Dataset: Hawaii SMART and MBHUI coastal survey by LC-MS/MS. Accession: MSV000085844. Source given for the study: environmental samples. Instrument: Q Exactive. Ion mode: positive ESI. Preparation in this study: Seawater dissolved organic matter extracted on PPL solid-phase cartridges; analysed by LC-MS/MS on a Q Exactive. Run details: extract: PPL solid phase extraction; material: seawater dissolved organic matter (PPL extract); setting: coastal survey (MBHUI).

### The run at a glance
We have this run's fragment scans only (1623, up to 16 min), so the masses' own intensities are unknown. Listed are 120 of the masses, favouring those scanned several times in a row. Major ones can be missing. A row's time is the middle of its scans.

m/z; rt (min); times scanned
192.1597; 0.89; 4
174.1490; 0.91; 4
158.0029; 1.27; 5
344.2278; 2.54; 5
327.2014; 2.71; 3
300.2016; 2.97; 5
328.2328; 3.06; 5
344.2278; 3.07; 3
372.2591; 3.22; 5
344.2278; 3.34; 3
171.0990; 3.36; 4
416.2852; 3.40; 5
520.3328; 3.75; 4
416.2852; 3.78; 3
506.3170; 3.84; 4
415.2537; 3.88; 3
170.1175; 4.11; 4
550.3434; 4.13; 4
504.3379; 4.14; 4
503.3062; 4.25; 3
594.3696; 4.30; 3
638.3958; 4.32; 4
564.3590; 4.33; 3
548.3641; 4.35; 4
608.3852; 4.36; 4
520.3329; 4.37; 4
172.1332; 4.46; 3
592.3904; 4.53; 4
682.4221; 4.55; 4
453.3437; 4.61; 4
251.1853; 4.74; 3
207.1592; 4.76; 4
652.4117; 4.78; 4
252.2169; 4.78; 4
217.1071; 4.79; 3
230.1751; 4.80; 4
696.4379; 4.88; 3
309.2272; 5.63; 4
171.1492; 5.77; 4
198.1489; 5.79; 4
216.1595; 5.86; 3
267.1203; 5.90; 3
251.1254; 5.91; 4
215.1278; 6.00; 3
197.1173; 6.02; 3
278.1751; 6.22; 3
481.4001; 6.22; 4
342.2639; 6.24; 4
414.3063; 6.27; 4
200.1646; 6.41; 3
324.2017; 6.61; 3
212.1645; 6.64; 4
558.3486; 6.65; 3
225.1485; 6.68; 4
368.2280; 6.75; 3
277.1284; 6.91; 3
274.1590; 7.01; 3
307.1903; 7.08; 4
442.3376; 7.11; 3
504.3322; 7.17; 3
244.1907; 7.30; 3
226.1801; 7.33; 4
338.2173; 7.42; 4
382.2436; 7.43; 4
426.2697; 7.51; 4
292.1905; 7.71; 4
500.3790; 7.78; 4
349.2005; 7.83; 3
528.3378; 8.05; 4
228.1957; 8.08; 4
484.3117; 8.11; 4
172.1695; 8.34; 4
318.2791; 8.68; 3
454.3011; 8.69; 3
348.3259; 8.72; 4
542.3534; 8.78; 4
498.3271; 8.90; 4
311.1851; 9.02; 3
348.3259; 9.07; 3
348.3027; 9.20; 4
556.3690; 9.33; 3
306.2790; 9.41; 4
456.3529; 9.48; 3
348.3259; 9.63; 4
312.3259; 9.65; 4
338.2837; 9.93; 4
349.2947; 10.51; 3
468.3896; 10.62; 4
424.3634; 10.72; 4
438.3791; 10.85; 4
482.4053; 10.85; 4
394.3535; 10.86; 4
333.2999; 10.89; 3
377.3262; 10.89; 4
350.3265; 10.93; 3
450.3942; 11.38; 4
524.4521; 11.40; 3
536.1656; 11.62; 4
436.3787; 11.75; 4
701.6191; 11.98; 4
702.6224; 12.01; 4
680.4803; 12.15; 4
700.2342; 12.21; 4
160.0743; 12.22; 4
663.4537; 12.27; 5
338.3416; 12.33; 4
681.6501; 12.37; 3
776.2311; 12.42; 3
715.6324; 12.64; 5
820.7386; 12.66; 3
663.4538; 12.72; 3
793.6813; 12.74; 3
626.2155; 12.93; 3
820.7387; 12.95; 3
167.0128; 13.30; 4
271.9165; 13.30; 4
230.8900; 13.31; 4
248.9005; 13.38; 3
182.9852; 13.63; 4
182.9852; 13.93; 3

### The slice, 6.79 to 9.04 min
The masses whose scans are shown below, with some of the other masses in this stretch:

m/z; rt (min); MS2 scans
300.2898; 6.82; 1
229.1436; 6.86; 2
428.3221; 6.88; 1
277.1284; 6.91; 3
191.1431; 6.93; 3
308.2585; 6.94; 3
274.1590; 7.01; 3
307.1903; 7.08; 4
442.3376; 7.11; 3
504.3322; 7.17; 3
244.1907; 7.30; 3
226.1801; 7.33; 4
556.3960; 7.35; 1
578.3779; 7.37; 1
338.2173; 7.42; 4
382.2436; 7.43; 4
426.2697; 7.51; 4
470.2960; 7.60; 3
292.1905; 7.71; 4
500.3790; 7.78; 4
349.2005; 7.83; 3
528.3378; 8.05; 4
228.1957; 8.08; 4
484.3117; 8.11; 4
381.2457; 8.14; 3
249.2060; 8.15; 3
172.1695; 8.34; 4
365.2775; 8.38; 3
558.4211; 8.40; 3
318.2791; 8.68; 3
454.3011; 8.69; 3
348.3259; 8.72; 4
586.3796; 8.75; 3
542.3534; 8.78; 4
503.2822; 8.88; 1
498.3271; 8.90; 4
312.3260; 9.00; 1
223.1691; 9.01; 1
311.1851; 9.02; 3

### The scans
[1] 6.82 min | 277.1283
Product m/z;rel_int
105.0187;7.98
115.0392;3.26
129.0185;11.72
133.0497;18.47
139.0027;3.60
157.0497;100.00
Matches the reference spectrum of Triethyl citrate. Formula C12H20O7, ion [M+H]+, structure CCOC(=O)CC(O)(CC(=O)OCC)C(=O)OCC. Belongs to Organic acids and derivatives / Carboxylic acids and derivatives.
Assigned peaks:
105.0187 C3H5O4+
115.0392 C5H7O3+
129.0185 C5H5O4+
133.0497 C5H9O4+
157.0497 C7H9O4+

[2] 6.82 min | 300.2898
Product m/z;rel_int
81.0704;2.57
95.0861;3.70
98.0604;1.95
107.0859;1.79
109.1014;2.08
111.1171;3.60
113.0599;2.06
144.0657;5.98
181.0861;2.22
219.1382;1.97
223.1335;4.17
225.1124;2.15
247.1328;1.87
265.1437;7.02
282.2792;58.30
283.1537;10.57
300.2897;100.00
The ion is C18H38NO2+. May be an in-source fragment. Estimated probability 1.00.
Assigned peaks:
81.0704 C6H9+
95.0861 C7H11+
111.1171 C8H15+
282.2792 C18H36NO+
300.2897 C18H38NO2+ precursor

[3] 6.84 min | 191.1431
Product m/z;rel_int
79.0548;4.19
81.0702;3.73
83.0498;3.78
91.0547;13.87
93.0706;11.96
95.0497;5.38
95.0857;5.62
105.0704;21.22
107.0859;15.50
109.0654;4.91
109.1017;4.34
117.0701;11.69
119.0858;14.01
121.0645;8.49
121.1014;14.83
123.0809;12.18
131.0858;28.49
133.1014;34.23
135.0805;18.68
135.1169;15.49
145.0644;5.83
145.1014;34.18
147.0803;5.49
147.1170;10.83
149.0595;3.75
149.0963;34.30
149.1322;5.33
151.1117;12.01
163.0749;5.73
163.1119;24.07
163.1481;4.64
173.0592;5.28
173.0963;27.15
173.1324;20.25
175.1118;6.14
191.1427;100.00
The ion is C13H19O+. Estimated probability 1.00.
Assigned peaks:
79.0548 C6H7+
81.0702 C6H9+
83.0498 C5H7O+
91.0547 C7H7+
93.0706 C7H9+
95.0497 C6H7O+
95.0857 C7H11+
105.0704 C8H9+
107.0859 C8H11+
109.0654 C7H9O+
109.1017 C8H13+
117.0701 C9H9+
119.0858 C9H11+
121.0645 C8H9O+
121.1014 C9H13+
123.0809 C8H11O+
131.0858 C10H11+
133.1014 C10H13+
135.0805 C9H11O+
135.1169 C10H15+
145.1014 C11H13+
147.0803 C10H11O+
147.1170 C11H15+
149.0963 C10H13O+
149.1322 C11H17+
151.1117 C10H15O+
163.1119 C11H15O+
163.1481 C12H19+
173.1324 C13H17+
175.1118 C12H15O+
191.1427 C13H19O+ precursor

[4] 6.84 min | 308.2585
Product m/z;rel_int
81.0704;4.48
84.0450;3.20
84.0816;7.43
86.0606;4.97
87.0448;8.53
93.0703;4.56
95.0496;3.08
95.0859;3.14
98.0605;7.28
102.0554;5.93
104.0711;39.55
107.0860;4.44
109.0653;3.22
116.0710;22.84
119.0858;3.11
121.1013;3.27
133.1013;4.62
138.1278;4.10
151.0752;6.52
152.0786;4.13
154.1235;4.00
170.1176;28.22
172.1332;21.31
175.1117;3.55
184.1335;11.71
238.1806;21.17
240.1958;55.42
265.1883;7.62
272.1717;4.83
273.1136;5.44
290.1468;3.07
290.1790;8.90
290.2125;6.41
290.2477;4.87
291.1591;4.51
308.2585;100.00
The ion is C19H34NO2+. Estimated probability 1.00.
Assigned peaks:
81.0704 C6H9+
84.0450 C4H6NO+
84.0816 C5H10N+
86.0606 C4H8NO+
87.0448 C4H7O2+
93.0703 C7H9+
95.0496 C6H7O+
95.0859 C7H11+
98.0605 C5H8NO+
102.0554 C4H8NO2+
104.0711 C4H10NO2+
107.0860 C8H11+
109.0653 C7H9O+
116.0710 C5H10NO2+
119.0858 C9H11+
121.1013 C9H13+
133.1013 C10H13+
138.1278 C9H16N+
151.0752 C9H11O2+
154.1235 C9H16NO+
170.1176 C9H16NO2+
172.1332 C9H18NO2+
184.1335 C10H18NO2+
238.1806 C14H24NO2+
240.1958 C14H26NO2+
308.2585 C19H34NO2+ precursor

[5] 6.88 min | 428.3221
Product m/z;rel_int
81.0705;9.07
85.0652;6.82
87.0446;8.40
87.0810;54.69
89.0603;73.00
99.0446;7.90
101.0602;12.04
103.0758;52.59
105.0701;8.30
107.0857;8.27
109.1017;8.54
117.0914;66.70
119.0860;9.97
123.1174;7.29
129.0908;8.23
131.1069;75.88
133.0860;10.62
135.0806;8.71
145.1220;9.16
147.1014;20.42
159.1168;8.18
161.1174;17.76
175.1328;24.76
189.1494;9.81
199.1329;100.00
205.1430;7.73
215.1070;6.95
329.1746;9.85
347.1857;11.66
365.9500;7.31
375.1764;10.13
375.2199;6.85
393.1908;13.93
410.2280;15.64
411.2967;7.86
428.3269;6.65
Ion C20H46NO8+, likely [M+NH4]+ of C20H42O8; structure open. Estimated probability 0.91. Likely class: Organooxygen compounds.
Assigned peaks:
81.0705 C6H9+
85.0652 C5H9O+
87.0446 C4H7O2+
87.0810 C5H11O+
89.0603 C4H9O2+
99.0446 C5H7O2+
101.0602 C5H9O2+
103.0758 C5H11O2+
105.0701 C8H9+
107.0857 C8H11+
109.1017 C8H13+
117.0914 C6H13O2+
119.0860 C9H11+
123.1174 C9H15+
129.0908 C7H13O2+
131.1069 C7H15O2+
133.0860 C6H13O3+
135.0806 C9H11O+
145.1220 C8H17O2+
147.1014 C7H15O3+
159.1168 C12H15+
161.1174 C8H17O3+
175.1328 C9H19O3+
189.1494 C10H21O3+
199.1329 C11H19O3+
411.2967 C20H43O8+
428.3269 C20H46NO8+ precursor

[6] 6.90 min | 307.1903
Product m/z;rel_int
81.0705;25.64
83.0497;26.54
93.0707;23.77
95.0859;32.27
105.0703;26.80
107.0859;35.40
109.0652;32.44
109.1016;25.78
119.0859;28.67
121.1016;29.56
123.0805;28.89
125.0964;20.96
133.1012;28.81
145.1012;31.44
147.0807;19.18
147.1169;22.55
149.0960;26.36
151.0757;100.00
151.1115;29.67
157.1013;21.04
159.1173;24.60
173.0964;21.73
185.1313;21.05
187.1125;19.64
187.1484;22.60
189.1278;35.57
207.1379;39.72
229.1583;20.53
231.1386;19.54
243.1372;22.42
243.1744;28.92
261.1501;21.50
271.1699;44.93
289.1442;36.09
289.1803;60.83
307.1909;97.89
The ion is C18H27O4+. Estimated probability 1.00.
Assigned peaks:
81.0705 C6H9+
83.0497 C5H7O+
93.0707 C7H9+
95.0859 C7H11+
105.0703 C8H9+
107.0859 C8H11+
109.0652 C7H9O+
109.1016 C8H13+
119.0859 C9H11+
121.1016 C9H13+
123.0805 C8H11O+
125.0964 C8H13O+
133.1012 C10H13+
145.1012 C11H13+
147.0807 C10H11O+
147.1169 C11H15+
149.0960 C10H13O+
151.0757 C9H11O2+
151.1115 C10H15O+
157.1013 C12H13+
159.1173 C12H15+
173.0964 C12H13O+
187.1125 C13H15O+
187.1484 C14H19+
189.1278 C13H17O+
207.1379 C13H19O2+
231.1386 C15H19O2+
243.1744 C17H23O+
261.1501 C16H21O3+
271.1699 C18H23O2+
289.1803 C18H25O3+
307.1909 C18H27O4+ precursor

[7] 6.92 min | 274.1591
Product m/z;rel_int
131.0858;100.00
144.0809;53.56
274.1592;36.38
Ion C20H20N+, likely [M+H]+ of C20H19N; structure open. Estimated probability 0.95.
Assigned peaks:
131.0858 C10H11+
144.0809 C10H10N+
274.1592 C20H20N+ precursor

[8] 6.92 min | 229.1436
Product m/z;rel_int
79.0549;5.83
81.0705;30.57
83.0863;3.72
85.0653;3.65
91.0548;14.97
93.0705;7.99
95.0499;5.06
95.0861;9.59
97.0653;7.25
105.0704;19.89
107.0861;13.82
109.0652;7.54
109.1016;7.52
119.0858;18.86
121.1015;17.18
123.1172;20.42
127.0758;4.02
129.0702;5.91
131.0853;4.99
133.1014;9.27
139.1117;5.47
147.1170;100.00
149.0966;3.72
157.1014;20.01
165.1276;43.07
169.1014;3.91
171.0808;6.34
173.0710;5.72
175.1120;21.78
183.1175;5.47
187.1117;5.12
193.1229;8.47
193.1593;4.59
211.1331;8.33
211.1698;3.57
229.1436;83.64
C12H20O4, [M+H]+: FA 12:2;O2 or an isomer (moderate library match). Class: fatty acid.
Assigned peaks:
79.0549 C6H7+
81.0705 C6H9+
83.0863 C6H11+
85.0653 C5H9O+
91.0548 C7H7+
93.0705 C7H9+
95.0499 C6H7O+
95.0861 C7H11+
97.0653 C6H9O+
105.0704 C8H9+
107.0861 C8H11+
109.0652 C7H9O+
109.1016 C8H13+
119.0858 C9H11+
121.1015 C9H13+
123.1172 C9H15+
127.0758 C7H11O2+
129.0702 C10H9+
133.1014 C10H13+
147.1170 C11H15+
157.1014 C12H13+
165.1276 C11H17O+
175.1120 C12H15O+
193.1229 C12H17O2+
229.1436 C12H21O4+ precursor

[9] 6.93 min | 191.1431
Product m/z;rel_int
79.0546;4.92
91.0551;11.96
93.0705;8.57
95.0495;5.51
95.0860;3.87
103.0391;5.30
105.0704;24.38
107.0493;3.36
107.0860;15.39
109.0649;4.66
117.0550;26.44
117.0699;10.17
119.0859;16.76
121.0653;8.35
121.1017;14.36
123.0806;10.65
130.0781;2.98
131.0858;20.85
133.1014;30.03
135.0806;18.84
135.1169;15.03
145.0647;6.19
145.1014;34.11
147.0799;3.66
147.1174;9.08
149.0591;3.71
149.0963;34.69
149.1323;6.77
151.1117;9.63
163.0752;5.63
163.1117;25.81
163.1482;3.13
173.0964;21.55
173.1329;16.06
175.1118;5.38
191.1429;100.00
The ion is C13H19O+. Estimated probability 1.00.
Assigned peaks:
79.0546 C6H7+
91.0551 C7H7+
93.0705 C7H9+
95.0495 C6H7O+
95.0860 C7H11+
105.0704 C8H9+
107.0493 C7H7O+
107.0860 C8H11+
109.0649 C7H9O+
117.0699 C9H9+
119.0859 C9H11+
121.0653 C8H9O+
121.1017 C9H13+
123.0806 C8H11O+
131.0858 C10H11+
133.1014 C10H13+
135.0806 C9H11O+
135.1169 C10H15+
145.1014 C11H13+
147.0799 C10H11O+
147.1174 C11H15+
149.0963 C10H13O+
149.1323 C11H17+
151.1117 C10H15O+
163.1117 C11H15O+
163.1482 C12H19+
173.1329 C13H17+
175.1118 C12H15O+
191.1429 C13H19O+ precursor

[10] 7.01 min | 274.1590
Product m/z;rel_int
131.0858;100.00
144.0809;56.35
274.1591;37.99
Ion C20H20N+, likely [M+H]+ of C20H19N; structure open. Estimated probability 0.95.
Assigned peaks:
131.0858 C10H11+
144.0809 C10H10N+
274.1591 C20H20N+ precursor

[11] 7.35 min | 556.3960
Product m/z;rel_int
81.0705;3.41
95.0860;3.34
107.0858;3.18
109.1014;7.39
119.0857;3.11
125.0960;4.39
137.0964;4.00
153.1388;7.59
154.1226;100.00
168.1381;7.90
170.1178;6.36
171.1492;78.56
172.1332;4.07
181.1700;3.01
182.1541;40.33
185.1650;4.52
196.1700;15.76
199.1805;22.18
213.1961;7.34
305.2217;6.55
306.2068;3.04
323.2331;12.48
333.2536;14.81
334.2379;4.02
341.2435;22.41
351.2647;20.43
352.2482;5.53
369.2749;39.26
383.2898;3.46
Ion C29H54N3O7+, likely [M+H]+ of C29H53N3O7; structure open. Estimated probability 0.80.
Assigned peaks:
109.1014 C8H13+
125.0960 C8H13O+
153.1388 C9H17N2+
154.1226 C9H16NO+
168.1381 C10H18NO+
170.1178 C9H16NO2+
171.1492 C9H19N2O+
172.1332 C9H18NO2+
182.1541 C11H20NO+
185.1650 C10H21N2O+
196.1700 C12H22NO+
199.1805 C11H23N2O+
213.1961 C12H25N2O+
323.2331 C18H31N2O3+
333.2536 C20H33N2O2+
334.2379 C20H32NO3+
341.2435 C18H33N2O4+
351.2647 C20H35N2O3+
352.2482 C20H34NO4+
369.2749 C20H37N2O4+

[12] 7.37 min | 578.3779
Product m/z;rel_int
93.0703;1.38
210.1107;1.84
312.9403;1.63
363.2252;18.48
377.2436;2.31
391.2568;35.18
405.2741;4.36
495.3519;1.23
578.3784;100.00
Elutes with scan 11, and the two masses fit one molecule, C29H53N3O7, as [M+H]+ there and [M+Na]+ here. So this ion is probably C29H53N3NaO7+.
Assigned peaks:
210.1107 C9H17NNaO3+
363.2252 C18H32N2NaO4+
391.2568 C20H36N2NaO4+
405.2741 C21H38N2NaO4+
578.3784 C29H53N3NaO7+ precursor

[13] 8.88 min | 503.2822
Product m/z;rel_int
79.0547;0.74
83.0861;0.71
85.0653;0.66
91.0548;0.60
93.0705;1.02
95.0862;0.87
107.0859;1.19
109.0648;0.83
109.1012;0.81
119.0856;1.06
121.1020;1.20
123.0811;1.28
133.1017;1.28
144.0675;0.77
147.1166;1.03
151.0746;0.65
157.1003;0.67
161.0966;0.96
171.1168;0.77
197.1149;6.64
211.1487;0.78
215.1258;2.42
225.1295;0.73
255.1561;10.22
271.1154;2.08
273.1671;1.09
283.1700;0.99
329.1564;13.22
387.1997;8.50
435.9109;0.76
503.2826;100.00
Tentative composition C23H44NaO10+.

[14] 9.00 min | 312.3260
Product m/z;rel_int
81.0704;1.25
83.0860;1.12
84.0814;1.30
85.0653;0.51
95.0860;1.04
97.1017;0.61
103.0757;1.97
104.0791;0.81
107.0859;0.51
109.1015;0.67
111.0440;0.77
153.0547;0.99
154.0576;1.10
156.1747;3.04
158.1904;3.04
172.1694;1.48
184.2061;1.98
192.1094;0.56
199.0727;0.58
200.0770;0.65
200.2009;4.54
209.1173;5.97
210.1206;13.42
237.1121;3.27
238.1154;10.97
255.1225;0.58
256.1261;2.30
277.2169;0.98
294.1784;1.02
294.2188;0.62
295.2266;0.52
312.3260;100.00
Tentative composition C20H42NO+.

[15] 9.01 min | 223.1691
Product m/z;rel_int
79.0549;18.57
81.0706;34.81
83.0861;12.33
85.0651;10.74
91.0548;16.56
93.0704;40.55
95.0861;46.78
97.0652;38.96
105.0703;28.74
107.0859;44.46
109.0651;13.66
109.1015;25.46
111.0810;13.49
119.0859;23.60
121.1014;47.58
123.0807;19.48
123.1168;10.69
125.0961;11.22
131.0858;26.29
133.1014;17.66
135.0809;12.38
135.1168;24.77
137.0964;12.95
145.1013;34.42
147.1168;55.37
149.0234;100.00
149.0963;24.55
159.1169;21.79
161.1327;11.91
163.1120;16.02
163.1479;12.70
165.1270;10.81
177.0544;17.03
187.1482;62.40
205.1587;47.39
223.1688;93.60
The ion is C14H23O2+. Estimated probability 1.00.
Assigned peaks:
79.0549 C6H7+
81.0706 C6H9+
83.0861 C6H11+
85.0651 C5H9O+
91.0548 C7H7+
93.0704 C7H9+
95.0861 C7H11+
97.0652 C6H9O+
105.0703 C8H9+
107.0859 C8H11+
109.0651 C7H9O+
109.1015 C8H13+
111.0810 C7H11O+
119.0859 C9H11+
121.1014 C9H13+
123.0807 C8H11O+
123.1168 C9H15+
125.0961 C8H13O+
133.1014 C10H13+
135.0809 C9H11O+
135.1168 C10H15+
137.0964 C9H13O+
145.1013 C11H13+
147.1168 C11H15+
149.0963 C10H13O+
159.1169 C12H15+
161.1327 C12H17+
163.1120 C11H15O+
163.1479 C12H19+
165.1270 C11H17O+
187.1482 C14H19+
205.1587 C14H21O+
223.1688 C14H23O2+ precursor

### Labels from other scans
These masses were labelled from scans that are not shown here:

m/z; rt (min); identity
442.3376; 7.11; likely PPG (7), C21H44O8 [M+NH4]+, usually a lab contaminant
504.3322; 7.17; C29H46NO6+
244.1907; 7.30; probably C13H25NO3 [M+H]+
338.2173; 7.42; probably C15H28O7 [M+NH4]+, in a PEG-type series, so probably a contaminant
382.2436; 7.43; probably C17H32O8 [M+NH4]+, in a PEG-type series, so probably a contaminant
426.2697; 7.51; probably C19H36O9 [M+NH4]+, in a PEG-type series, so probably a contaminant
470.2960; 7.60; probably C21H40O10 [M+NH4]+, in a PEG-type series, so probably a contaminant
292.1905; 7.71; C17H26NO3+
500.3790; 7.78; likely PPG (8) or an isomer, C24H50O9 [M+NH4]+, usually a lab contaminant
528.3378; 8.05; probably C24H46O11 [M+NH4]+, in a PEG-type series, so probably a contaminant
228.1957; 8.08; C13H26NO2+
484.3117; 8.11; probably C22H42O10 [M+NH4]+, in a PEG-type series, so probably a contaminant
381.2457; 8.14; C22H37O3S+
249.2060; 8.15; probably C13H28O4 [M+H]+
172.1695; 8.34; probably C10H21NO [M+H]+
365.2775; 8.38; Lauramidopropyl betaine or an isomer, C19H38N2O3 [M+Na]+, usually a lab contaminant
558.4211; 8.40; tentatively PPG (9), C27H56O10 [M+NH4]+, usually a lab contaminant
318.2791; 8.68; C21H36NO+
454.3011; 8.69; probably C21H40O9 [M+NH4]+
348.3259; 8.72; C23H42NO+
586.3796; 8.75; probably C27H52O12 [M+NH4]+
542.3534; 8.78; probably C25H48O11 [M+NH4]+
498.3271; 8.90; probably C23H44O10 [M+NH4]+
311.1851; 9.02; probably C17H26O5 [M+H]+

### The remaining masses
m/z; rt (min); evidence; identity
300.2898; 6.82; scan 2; C18H38NO2+
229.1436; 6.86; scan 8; tentatively FA 12:2;O2 or an isomer, C12H20O4 [M+H]+
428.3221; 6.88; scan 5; probably C20H42O8 [M+NH4]+
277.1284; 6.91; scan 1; putatively Triethyl citrate, C12H20O7 [M+H]+, usually a lab contaminant
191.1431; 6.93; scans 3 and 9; C13H19O+
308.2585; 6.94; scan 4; C19H34NO2+
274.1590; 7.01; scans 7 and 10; probably C20H19N [M+H]+
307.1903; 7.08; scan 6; C18H27O4+
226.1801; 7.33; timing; probably [M+H-H2O]+ of the molecule that gives 244.1907 (C13H25NO3)
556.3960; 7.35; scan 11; probably C29H53N3O7 [M+H]+
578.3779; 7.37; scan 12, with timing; probably [M+Na]+ of the molecule that gives 556.3960 (C29H53N3O7)
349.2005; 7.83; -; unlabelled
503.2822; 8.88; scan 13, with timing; probably [M+Na]+ of the molecule that gives 498.3271 (C23H44O10)
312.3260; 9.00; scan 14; tentatively C20H42NO+
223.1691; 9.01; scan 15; C14H23O2+

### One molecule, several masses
- At 7.30 min, 2 masses probably come from one molecule, C13H25NO3: 244.1907 [M+H]+ and 226.1801 [M+H-H2O]+.
- At 7.35 min, 2 masses probably come from one molecule, C29H53N3O7: 556.3960 [M+H]+ and 578.3779 [M+Na]+.
- At 8.90 min, 2 masses probably come from one molecule, C23H44O10: 498.3271 [M+NH4]+ and 503.2822 [M+Na]+.